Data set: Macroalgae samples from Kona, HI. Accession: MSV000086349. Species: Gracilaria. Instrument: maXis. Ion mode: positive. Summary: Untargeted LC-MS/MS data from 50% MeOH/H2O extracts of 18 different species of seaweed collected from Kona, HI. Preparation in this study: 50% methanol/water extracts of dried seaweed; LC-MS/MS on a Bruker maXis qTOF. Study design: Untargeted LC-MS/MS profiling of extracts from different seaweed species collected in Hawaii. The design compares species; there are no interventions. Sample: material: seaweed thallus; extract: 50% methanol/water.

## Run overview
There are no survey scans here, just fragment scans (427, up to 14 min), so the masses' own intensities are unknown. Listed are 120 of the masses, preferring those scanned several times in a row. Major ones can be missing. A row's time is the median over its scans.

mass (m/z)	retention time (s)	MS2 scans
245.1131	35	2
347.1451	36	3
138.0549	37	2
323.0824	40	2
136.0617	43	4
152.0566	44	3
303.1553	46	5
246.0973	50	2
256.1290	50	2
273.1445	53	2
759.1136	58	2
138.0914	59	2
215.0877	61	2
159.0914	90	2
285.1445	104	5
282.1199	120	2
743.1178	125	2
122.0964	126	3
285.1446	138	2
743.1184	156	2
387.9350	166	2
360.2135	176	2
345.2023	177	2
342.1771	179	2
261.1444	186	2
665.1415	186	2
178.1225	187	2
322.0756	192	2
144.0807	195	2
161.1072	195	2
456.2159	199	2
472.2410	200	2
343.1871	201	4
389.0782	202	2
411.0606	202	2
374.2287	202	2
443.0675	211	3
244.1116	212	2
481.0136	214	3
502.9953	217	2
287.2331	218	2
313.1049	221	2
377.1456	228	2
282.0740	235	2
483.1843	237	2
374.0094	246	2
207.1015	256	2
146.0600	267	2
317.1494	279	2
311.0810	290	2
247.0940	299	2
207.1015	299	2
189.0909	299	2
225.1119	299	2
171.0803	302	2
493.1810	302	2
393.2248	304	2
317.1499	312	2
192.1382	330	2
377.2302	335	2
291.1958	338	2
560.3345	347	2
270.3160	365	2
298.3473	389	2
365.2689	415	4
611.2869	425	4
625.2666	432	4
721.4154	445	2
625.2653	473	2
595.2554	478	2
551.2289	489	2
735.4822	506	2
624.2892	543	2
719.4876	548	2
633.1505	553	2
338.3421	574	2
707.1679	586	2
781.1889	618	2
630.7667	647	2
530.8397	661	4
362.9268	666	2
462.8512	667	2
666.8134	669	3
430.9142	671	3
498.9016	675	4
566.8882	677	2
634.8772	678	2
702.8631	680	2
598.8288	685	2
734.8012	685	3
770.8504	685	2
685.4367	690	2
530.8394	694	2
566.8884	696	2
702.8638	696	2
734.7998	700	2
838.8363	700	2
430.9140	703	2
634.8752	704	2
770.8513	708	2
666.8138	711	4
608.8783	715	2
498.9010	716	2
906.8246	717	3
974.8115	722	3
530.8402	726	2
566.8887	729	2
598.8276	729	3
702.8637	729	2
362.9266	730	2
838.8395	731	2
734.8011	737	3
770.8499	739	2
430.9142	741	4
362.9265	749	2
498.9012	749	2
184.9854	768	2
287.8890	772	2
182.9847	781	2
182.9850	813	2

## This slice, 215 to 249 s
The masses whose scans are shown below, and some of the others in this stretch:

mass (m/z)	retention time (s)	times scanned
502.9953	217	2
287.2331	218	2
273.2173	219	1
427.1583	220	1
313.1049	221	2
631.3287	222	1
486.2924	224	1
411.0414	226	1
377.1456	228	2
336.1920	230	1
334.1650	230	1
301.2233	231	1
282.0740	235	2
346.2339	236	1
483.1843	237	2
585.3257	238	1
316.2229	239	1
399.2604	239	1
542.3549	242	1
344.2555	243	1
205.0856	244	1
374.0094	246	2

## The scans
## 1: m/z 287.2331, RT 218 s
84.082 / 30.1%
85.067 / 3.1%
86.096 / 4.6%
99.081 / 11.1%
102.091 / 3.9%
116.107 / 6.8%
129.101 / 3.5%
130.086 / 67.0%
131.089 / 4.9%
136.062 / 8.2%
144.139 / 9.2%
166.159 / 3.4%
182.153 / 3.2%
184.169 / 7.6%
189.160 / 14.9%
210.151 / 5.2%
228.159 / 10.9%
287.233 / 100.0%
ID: Composition C15H31N2O3+; not identified further. Estimated probability 1.00. Class: Carboxylic acids and derivatives.
Possible structures for C15H31N2O3 [M]+ (probability): CCCCCC(=O)NC(CCCC[N+](C)(C)C)C(=O)O (in silico) (0.12); not listed (0.88)
Assigned peaks: m/z 84.082 C5H10N+; m/z 86.096 C5H12N+; m/z 99.081 C6H11O+; m/z 102.091 C5H12NO+; m/z 116.107 C6H14NO+; m/z 129.101 C6H13N2O+; m/z 130.086 C6H12NO2+; m/z 144.139 C8H18NO+; m/z 166.159 C11H20N+; m/z 182.153 C11H20NO+; m/z 184.169 C11H22NO+; m/z 189.160 C9H21N2O2+ loss of C6H10O; m/z 228.159 C12H22NO3+ loss of C3H9N; m/z 287.233 C15H31N2O3+ (precursor)

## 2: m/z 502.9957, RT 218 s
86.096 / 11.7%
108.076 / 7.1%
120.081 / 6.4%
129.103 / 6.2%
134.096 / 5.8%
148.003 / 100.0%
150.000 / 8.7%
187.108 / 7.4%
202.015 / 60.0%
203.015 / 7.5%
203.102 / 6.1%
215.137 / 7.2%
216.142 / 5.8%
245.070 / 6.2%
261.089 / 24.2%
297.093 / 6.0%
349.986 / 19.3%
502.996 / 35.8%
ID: Low-mass fragments fit 134.096 C9H12N+, 120.081 C8H10N+, 86.096 C5H12N+.

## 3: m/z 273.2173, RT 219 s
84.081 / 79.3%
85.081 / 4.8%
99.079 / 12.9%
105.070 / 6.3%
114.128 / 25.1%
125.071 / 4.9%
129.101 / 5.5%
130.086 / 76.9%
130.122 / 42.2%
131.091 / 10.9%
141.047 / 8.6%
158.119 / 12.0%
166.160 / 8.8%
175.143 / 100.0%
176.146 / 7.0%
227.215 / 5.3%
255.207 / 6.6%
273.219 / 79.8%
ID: Ion C14H29N2O3+, likely [M+H]+ of C14H28N2O3; structure open. Estimated probability 0.90.
Possible structures for C14H28N2O3 [M+H]+ (probability): CCCCCC(=O)NC(CCCCN(C)C)C(=O)O (in silico) (0.16); Lys-C8:0, CCCCCCCC(=O)NC(CCCCN)C(=O)O (0.05); not listed (0.79)
Assigned peaks: m/z 84.081 C5H10N+; m/z 105.070 C8H9+; m/z 114.128 C7H16N+; m/z 125.071 C6H9N2O+; m/z 130.086 C6H12NO2+; m/z 130.122 C7H16NO+; m/z 175.143 C8H19N2O2+ loss of C6H10O; m/z 255.207 C14H27N2O2+ loss of H2O; m/z 273.219 C14H29N2O3+ (precursor)

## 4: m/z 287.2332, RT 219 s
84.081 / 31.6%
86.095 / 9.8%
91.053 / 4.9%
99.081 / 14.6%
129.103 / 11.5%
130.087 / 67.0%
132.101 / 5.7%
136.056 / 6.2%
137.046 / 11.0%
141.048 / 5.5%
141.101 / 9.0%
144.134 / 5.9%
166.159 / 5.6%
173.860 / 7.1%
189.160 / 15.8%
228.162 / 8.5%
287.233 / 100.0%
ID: Low-mass fragments fit 166.159 C11H20N+, 99.081 C6H11O+, 84.081 C5H10N+.

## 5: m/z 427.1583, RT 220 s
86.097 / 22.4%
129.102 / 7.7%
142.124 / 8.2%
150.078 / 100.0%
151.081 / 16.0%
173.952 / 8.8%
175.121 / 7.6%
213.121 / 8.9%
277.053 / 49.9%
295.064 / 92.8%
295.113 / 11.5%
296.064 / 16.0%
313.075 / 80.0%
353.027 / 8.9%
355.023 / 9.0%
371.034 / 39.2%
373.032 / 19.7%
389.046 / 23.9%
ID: Low-mass fragments fit 150.078 C6H8N5+, 129.102 C6H13N2O+, 86.097 C5H12N+.

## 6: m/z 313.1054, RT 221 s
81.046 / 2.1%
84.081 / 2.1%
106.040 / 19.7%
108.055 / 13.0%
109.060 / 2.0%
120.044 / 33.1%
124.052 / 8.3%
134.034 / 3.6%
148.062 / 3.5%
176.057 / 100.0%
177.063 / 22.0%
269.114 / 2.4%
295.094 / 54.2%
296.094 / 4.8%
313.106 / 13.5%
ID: C14H12N6O3, seen as [M+H]+. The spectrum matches Pteroic acid, Nc1nc(=O)c2nc(CNc3ccc(C(=O)O)cc3)cnc2[nH]1 (MSI level 2).
Assigned peaks: m/z 106.040 C5H4N3+; m/z 108.055 C5H6N3+; m/z 120.044 C7H6NO+; m/z 148.062 C6H6N5+; m/z 176.057 C7H6N5O+; m/z 269.114 C13H13N6O+ loss of CO2; m/z 295.094 C14H11N6O2+ loss of H2O; m/z 313.106 C14H13N6O3+ (precursor)

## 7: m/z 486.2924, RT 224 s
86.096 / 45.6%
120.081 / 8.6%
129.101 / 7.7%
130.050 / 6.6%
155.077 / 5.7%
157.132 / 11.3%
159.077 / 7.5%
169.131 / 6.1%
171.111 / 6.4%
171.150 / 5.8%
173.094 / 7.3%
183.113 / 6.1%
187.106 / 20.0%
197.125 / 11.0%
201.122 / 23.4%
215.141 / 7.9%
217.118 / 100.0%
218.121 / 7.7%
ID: Tentative composition C22H40N5O7+. The call may need more than this one scan. Estimated probability 0.53.
Assigned peaks: m/z 86.096 C5H12N+; m/z 120.081 C8H10N+; m/z 130.050 C5H8NO3+; m/z 159.077 C6H11N2O3+; m/z 171.150 C9H19N2O+; m/z 183.113 C9H15N2O2+; m/z 197.125 C5H17N4O4+; m/z 217.118 C9H17N2O4+

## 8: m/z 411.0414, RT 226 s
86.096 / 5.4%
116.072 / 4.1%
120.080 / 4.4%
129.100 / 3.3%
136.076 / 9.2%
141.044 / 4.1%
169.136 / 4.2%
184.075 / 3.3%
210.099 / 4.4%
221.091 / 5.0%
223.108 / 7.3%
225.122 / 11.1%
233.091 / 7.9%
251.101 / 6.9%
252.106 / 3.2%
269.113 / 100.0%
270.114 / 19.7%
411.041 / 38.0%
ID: Low-mass fragments fit 136.076 C8H10NO+, 86.096 C5H12N+.

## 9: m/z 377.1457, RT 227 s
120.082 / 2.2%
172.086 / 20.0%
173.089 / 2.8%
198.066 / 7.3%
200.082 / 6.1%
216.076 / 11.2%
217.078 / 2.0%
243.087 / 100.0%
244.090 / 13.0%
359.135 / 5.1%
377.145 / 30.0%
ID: Level 2: Riboflavin | C17H20N4O6 | [M+H]+ | Cc1cc2nc3c(=O)[nH]c(=O)nc-3n(CC(O)C(O)C(O)CO)c2cc1C.
Assigned peaks: m/z 172.086 C10H10N3+; m/z 198.066 C11H8N3O+; m/z 200.082 C11H10N3O+; m/z 243.087 C12H11N4O2+; m/z 359.135 C17H19N4O5+ loss of H2O; m/z 377.145 C17H21N4O6+ (precursor)

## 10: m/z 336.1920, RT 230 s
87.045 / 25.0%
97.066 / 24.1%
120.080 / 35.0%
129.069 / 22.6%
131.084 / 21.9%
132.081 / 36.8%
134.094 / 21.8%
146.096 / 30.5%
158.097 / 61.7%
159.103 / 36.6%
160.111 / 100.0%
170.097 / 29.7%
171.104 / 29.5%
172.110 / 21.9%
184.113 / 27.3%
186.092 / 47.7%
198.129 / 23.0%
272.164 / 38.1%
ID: Ion C17H26N3O4+, likely [M+H]+ of C17H25N3O4; structure open. This scan alone may not settle the call. Estimated probability 0.72.
Possible structures for C17H25N3O4 [M+H]+ (probability): Gly-Leu-Phe, CC(C)CC(NC(=O)CN)C(=O)NC(Cc1ccccc1)C(=O)O (0.16); Leu-Gly-Phe, CC(C)CC(N)C(=O)NCC(=O)NC(Cc1ccccc1)C(=O)O (0.06); Ala-Val-Phe, CC(N)C(=O)NC(C(=O)NC(Cc1ccccc1)C(=O)O)C(C)C (0.06); Val-Ala-Phe, CC(NC(=O)C(N)C(C)C)C(=O)NC(Cc1ccccc1)C(=O)O (0.03); Gly-Ile-Phe, CCC(C)C(NC(=O)CN)C(=O)NC(Cc1ccccc1)C(=O)O (0.03); not listed (0.66)
Assigned peaks: m/z 87.045 C4H7O2+; m/z 97.066 C6H9O+; m/z 120.080 C8H10N+; m/z 132.081 C9H10N+; m/z 146.096 C10H12N+; m/z 158.097 C11H12N+; m/z 160.111 C11H14N+; m/z 170.097 C12H12N+; m/z 171.104 C12H13N+•; m/z 184.113 C13H14N+; m/z 186.092 C12H12NO+

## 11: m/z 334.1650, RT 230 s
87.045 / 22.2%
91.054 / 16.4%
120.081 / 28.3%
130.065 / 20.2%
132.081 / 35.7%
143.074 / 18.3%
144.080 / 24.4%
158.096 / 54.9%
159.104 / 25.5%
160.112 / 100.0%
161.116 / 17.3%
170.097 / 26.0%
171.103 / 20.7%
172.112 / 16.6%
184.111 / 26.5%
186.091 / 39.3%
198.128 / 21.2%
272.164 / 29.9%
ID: Ion C18H24NO5+, likely [M+H]+ of C18H23NO5; structure open. Estimated probability 1.00.
Possible structures for C18H23NO5 [M+H]+ (probability): Seneciphylline, C=C1CC(=CC)C(=O)OC2CCN3CC=C(COC(=O)C1(C)O)C23 (0.47); not listed (0.53)
Assigned peaks: m/z 87.045 C4H7O2+; m/z 91.054 C7H7+; m/z 120.081 C8H10N+; m/z 130.065 C9H8N+; m/z 132.081 C9H10N+; m/z 144.080 C10H10N+; m/z 158.096 C11H12N+; m/z 159.104 C11H13N+•; m/z 160.112 C11H14N+; m/z 170.097 C12H12N+; m/z 172.112 C12H14N+; m/z 184.111 C13H14N+; m/z 186.091 C12H12NO+; m/z 198.128 C14H16N+; m/z 272.164 C17H22NO2+ loss of CH2O3

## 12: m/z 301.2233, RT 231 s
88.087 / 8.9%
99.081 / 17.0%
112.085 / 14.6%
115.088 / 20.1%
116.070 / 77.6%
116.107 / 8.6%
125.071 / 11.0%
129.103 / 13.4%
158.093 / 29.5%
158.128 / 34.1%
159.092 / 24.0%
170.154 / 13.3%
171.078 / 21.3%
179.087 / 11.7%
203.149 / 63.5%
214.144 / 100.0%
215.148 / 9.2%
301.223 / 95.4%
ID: Ion C14H29N4O3+, likely [M+H]+ of C14H28N4O3; structure open. Estimated probability 0.93. Class: Carboxylic acids and derivatives.
Assigned peaks: m/z 88.087 C3H10N3+; m/z 99.081 C6H11O+; m/z 116.070 C5H10NO2+; m/z 116.107 C6H14NO+; m/z 125.071 C6H9N2O+; m/z 158.093 C6H12N3O2+; m/z 158.128 C7H16N3O+; m/z 159.092 C10H11N2+; m/z 170.154 C10H20NO+; m/z 214.144 C11H20NO3+ loss of C3H9N3; m/z 301.223 C14H29N4O3+ (precursor)

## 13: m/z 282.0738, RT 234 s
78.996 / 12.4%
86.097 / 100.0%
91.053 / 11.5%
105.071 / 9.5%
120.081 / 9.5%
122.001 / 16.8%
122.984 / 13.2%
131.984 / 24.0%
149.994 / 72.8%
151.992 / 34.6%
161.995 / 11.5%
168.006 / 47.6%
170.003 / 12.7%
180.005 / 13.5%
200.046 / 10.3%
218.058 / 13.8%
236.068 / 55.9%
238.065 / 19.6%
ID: Tentative composition C9H17NO7P+. Estimated probability 0.68.
Possible structures for C9H16NO7P [M+H]+ (probability): CC(C)CC(NC(=O)C(=O)CP(=O)(O)O)C(=O)O (in silico) (0.18); not listed (0.82)
Assigned peaks: m/z 86.097 C5H12N+; m/z 91.053 C7H7+; m/z 105.071 C8H9+; m/z 120.081 C8H10N+; m/z 122.001 C2H5NO3P+; m/z 122.984 C2H4O4P+; m/z 131.984 C3H3NO3P+; m/z 149.994 C3H5NO4P+; m/z 161.995 C4H5NO4P+; m/z 168.006 C3H7NO5P+; m/z 180.005 C4H7NO5P+; m/z 218.058 C8H13NO4P+ loss of CH2O2 + H2O; m/z 236.068 C8H15NO5P+ loss of CH2O2

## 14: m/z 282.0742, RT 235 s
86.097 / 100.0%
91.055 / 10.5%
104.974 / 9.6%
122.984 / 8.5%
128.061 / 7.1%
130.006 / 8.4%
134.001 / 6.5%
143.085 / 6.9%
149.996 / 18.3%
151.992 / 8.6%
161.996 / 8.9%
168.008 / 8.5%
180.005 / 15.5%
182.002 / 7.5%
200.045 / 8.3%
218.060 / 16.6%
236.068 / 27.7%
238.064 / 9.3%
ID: Tentative composition C9H17NO7P+. Estimated probability 0.68.
Possible structures for C9H16NO7P [M+H]+ (probability): CC(C)CC(NC(=O)C(=O)CP(=O)(O)O)C(=O)O (in silico) (0.18); not listed (0.82)
Assigned peaks: m/z 86.097 C5H12N+; m/z 91.055 C7H7+; m/z 104.974 C2H2O3P+; m/z 122.984 C2H4O4P+; m/z 134.001 C3H5NO3P+; m/z 149.996 C3H5NO4P+; m/z 161.996 C4H5NO4P+; m/z 180.005 C4H7NO5P+; m/z 236.068 C8H15NO5P+ loss of CH2O2

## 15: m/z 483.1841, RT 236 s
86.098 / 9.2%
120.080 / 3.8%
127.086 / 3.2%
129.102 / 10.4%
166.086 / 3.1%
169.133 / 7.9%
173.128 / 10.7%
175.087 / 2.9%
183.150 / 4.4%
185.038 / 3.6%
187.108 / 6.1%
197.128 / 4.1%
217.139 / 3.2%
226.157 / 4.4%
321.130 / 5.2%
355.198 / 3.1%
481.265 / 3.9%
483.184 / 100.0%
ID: Losses from the precursor: C6H10O5 to 321.130. Low-mass fragments fit 173.128 C8H17N2O2+, 166.086 C9H12NO2+, 129.102 C6H13N2O+.

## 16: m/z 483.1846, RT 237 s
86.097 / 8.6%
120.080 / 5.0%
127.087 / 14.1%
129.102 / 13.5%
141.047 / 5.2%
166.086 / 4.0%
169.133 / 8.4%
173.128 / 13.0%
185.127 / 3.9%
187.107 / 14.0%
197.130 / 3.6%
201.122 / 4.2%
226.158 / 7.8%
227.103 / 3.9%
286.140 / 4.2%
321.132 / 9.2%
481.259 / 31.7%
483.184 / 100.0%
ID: Losses from the precursor: C6H10O5 to 321.132. Low-mass fragments fit 127.087 C6H11N2O+, 120.080 C8H10N+, 86.097 C5H12N+.

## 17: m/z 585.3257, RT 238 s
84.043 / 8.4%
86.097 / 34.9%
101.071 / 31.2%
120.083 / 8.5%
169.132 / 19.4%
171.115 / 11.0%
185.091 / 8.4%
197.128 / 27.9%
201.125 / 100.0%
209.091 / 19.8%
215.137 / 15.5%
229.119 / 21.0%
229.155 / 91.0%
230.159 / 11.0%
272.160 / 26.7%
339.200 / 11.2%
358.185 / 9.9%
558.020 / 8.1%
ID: Low-mass fragments fit 101.071 C4H9N2O+, 86.097 C5H12N+.

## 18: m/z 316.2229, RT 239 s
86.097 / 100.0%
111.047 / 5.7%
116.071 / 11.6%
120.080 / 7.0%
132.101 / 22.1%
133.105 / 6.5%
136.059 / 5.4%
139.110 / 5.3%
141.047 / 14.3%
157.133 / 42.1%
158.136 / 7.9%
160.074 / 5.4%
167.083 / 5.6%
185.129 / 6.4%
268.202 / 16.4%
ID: Ion C15H30N3O4+, likely [M+H]+ of C15H29N3O4; structure open. Estimated probability 0.94.
Possible structures for C15H29N3O4 [M+H]+ (probability): Ala-Ile-Ile, CCC(C)C(NC(=O)C(NC(=O)C(C)N)C(C)CC)C(=O)O (0.08); Ala-Ile-Leu, CCC(C)C(NC(=O)C(C)N)C(=O)NC(CC(C)C)C(=O)O (0.06); Ala-Leu-Ile, CCC(C)C(NC(=O)C(CC(C)C)NC(=O)C(C)N)C(=O)O (0.05); Ala-Leu-Leu, CC(C)CC(NC(=O)C(CC(C)C)NC(=O)C(C)N)C(=O)O (0.03); not listed (0.78)
Assigned peaks: m/z 86.097 C5H12N+; m/z 116.071 C5H10NO2+; m/z 120.080 C8H10N+; m/z 132.101 C6H14NO2+; m/z 157.133 C8H17N2O+; m/z 185.129 C9H17N2O2+; m/z 268.202 C14H26N3O2+ loss of CH4O2

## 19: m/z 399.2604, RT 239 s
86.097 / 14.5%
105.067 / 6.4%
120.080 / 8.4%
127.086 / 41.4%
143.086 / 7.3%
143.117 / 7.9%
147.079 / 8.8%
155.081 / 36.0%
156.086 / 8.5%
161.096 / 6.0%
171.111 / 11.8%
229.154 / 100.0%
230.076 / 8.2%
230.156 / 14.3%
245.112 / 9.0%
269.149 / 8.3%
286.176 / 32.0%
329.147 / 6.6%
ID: Ion C19H35N4O5+, likely [M+H]+ of C19H34N4O5; structure open. Estimated probability 0.94.
Assigned peaks: m/z 86.097 C5H12N+; m/z 120.080 C8H10N+; m/z 127.086 C6H11N2O+; m/z 143.086 C11H11+; m/z 143.117 C7H15N2O+; m/z 155.081 C7H11N2O2+; m/z 161.096 C11H13O+; m/z 229.154 C11H21N2O3+; m/z 245.112 C10H17N2O5+; m/z 269.149 C13H21N2O4+; m/z 286.176 C13H24N3O4+

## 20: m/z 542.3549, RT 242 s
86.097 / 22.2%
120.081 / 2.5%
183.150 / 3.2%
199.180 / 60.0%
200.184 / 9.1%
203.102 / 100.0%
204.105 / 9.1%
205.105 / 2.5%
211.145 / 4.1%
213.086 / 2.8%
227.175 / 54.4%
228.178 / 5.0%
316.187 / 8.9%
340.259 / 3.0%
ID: Ion C26H48N5O7+, likely [M+H]+ of C26H47N5O7; structure open. Estimated probability 0.95.
Assigned peaks: m/z 86.097 C5H12N+; m/z 199.180 C11H23N2O+; m/z 203.102 C8H15N2O4+; m/z 211.145 C11H19N2O2+; m/z 227.175 C12H23N2O2+; m/z 316.187 C14H26N3O5+

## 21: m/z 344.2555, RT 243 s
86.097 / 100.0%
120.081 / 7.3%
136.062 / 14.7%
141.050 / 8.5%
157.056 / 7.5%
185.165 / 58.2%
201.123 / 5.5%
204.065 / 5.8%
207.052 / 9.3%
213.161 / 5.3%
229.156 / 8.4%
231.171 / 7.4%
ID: [M+H]+ of C17H33N3O4; a weak lead is Val-Leu-Ile, CCC(C)C(NC(=O)C(CC(C)C)NC(=O)C(N)C(C)C)C(=O)O or something close to it. Estimated probability 0.50.
Assigned peaks: m/z 86.097 C5H12N+; m/z 120.081 C8H10N+; m/z 185.165 C10H21N2O+; m/z 201.123 C9H17N2O3+; m/z 229.156 C11H21N2O3+; m/z 231.171 C11H23N2O3+

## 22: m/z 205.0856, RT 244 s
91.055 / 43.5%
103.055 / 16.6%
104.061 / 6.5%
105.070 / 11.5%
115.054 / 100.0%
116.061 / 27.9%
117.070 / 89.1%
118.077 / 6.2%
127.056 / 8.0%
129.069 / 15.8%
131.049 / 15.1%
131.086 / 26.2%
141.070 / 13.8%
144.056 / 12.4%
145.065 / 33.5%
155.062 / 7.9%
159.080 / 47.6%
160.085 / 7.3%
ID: Ion C12H13O3+, likely [M+H]+ of C12H12O3; structure open. Estimated probability 0.91.
Assigned peaks: m/z 91.055 C7H7+; m/z 103.055 C8H7+; m/z 105.070 C8H9+; m/z 115.054 C9H7+ loss of C3H6O3; m/z 116.061 C9H8+•; m/z 117.070 C9H9+ loss of C3H4O3; m/z 129.069 C10H9+ loss of C2H4O3; m/z 131.049 C9H7O+ loss of C3H6O2; m/z 131.086 C10H11+ loss of C2H2O3; m/z 141.070 C11H9+ loss of CH2O2 + H2O; m/z 145.065 C10H9O+ loss of C2H4O2; m/z 159.080 C11H11O+ loss of CH2O2

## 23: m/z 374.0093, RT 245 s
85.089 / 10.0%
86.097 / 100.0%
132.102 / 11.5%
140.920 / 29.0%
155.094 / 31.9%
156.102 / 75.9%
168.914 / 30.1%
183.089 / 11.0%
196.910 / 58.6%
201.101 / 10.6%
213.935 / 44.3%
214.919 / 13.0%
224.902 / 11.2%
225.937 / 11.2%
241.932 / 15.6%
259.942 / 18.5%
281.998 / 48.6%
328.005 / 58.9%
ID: Losses from the precursor: CH2O2 to 328.005. Low-mass fragments fit 156.102 C8H14NO2+, 132.102 C6H14NO2+, 86.097 C5H12N+.

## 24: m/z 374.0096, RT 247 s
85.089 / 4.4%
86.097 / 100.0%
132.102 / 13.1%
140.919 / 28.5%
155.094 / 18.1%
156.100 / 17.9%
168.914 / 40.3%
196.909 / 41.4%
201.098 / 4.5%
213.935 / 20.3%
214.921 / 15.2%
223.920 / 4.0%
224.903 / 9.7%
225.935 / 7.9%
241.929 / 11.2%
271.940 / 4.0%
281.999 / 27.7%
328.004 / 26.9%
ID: Losses from the precursor: CH2O2 to 328.004. Low-mass fragments fit 132.102 C6H14NO2+.

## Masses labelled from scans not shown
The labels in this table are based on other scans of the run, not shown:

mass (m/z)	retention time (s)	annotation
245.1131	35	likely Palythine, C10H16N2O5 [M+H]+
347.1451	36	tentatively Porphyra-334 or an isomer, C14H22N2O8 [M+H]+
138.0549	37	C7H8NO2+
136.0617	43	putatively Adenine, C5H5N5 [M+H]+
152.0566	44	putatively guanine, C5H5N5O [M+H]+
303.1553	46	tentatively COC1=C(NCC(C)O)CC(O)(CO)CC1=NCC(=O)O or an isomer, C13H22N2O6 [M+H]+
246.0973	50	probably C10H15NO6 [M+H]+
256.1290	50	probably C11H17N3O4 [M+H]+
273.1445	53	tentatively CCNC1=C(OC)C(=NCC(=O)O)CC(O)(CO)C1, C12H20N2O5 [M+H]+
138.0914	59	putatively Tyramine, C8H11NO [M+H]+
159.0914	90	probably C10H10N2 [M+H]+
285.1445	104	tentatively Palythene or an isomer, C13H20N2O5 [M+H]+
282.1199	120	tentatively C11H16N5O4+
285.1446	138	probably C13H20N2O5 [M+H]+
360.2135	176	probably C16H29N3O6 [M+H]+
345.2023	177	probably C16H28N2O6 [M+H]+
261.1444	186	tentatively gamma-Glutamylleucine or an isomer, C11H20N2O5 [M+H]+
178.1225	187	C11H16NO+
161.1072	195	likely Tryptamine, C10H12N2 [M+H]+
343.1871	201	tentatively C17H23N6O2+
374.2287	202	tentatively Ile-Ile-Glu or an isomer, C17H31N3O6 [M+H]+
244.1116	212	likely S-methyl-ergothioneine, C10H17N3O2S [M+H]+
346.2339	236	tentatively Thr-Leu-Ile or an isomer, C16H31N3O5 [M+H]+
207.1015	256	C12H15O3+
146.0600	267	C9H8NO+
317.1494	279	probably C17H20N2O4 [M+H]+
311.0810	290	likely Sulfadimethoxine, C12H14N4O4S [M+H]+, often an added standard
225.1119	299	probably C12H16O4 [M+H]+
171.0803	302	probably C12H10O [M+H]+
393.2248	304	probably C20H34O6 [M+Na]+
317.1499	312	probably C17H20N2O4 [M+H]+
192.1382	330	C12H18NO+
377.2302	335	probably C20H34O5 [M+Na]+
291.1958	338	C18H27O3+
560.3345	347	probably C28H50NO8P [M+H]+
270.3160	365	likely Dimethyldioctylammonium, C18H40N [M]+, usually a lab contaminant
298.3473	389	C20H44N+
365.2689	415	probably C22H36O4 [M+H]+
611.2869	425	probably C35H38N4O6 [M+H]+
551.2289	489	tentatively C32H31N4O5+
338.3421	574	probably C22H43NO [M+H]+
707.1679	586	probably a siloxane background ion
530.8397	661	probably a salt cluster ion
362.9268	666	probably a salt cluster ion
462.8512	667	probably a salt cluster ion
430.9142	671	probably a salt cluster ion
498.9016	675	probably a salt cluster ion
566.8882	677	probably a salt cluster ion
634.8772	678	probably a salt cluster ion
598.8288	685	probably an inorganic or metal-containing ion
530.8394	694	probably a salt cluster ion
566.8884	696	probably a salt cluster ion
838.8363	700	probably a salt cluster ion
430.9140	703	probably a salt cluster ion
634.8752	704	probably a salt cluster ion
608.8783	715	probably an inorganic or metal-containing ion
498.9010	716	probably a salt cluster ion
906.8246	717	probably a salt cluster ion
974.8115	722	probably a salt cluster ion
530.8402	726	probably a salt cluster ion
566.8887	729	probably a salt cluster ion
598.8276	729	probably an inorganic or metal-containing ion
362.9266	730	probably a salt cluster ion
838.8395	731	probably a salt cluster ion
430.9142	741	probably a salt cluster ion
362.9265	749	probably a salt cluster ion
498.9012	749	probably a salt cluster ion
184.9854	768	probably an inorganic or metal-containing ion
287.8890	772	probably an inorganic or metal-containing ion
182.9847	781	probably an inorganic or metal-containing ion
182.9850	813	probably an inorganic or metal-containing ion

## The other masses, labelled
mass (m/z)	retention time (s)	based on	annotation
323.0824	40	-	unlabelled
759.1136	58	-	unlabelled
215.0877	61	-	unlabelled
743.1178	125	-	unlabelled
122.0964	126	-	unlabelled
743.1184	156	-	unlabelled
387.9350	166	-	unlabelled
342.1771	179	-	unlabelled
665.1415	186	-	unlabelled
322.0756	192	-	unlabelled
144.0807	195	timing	probably [M+H-NH3]+ of the molecule that gives 161.1072 (likely Tryptamine)
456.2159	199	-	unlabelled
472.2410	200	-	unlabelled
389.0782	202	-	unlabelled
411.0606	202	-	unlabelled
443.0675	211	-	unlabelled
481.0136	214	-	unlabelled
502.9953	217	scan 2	unlabelled
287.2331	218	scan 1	C15H31N2O3+
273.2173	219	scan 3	probably C14H28N2O3 [M+H]+
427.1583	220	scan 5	unlabelled
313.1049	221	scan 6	putatively Pteroic acid, C14H12N6O3 [M+H]+
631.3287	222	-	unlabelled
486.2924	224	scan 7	tentatively C22H40N5O7+
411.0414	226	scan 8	unlabelled
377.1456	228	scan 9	putatively Riboflavin, C17H20N4O6 [M+H]+
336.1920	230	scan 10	probably C17H25N3O4 [M+H]+
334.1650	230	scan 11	probably C18H23NO5 [M+H]+
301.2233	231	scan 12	probably C14H28N4O3 [M+H]+
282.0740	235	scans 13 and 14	tentatively C9H17NO7P+
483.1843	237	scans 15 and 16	unlabelled
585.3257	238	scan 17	unlabelled
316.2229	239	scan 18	probably C15H29N3O4 [M+H]+
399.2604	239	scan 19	probably C19H34N4O5 [M+H]+
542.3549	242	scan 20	probably C26H47N5O7 [M+H]+
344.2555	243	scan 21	tentatively Val-Leu-Ile or an isomer, C17H33N3O4 [M+H]+
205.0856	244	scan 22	probably C12H12O3 [M+H]+
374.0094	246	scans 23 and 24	unlabelled
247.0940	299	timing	probably [M+Na]+ of the molecule that gives 225.1119 (C12H16O4)
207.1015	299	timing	probably [M+H-H2O]+ of the molecule that gives 225.1119 (C12H16O4)
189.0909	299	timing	probably [M+H-2H2O]+ of the molecule that gives 225.1119 (C12H16O4)
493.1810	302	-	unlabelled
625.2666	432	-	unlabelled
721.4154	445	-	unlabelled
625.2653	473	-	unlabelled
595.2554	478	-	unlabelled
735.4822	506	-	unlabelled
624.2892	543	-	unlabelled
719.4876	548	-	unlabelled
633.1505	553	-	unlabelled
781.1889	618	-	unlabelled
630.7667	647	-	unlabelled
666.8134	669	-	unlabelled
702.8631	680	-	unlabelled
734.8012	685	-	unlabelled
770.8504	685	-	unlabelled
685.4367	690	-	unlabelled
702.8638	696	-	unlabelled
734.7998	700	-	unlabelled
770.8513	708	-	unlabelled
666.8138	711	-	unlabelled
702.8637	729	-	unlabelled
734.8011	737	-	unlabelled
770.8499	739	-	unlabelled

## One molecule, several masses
- At 195 s, 2 masses probably come from one molecule, likely Tryptamine (C10H12N2): 161.1072 [M+H]+ and 144.0807 [M+H-NH3]+.
- At 299 s, 4 masses probably come from one molecule, C12H16O4: 225.1119 [M+H]+, 247.0940 [M+Na]+, 207.1015 [M+H-H2O]+ and 189.0909 [M+H-2H2O]+.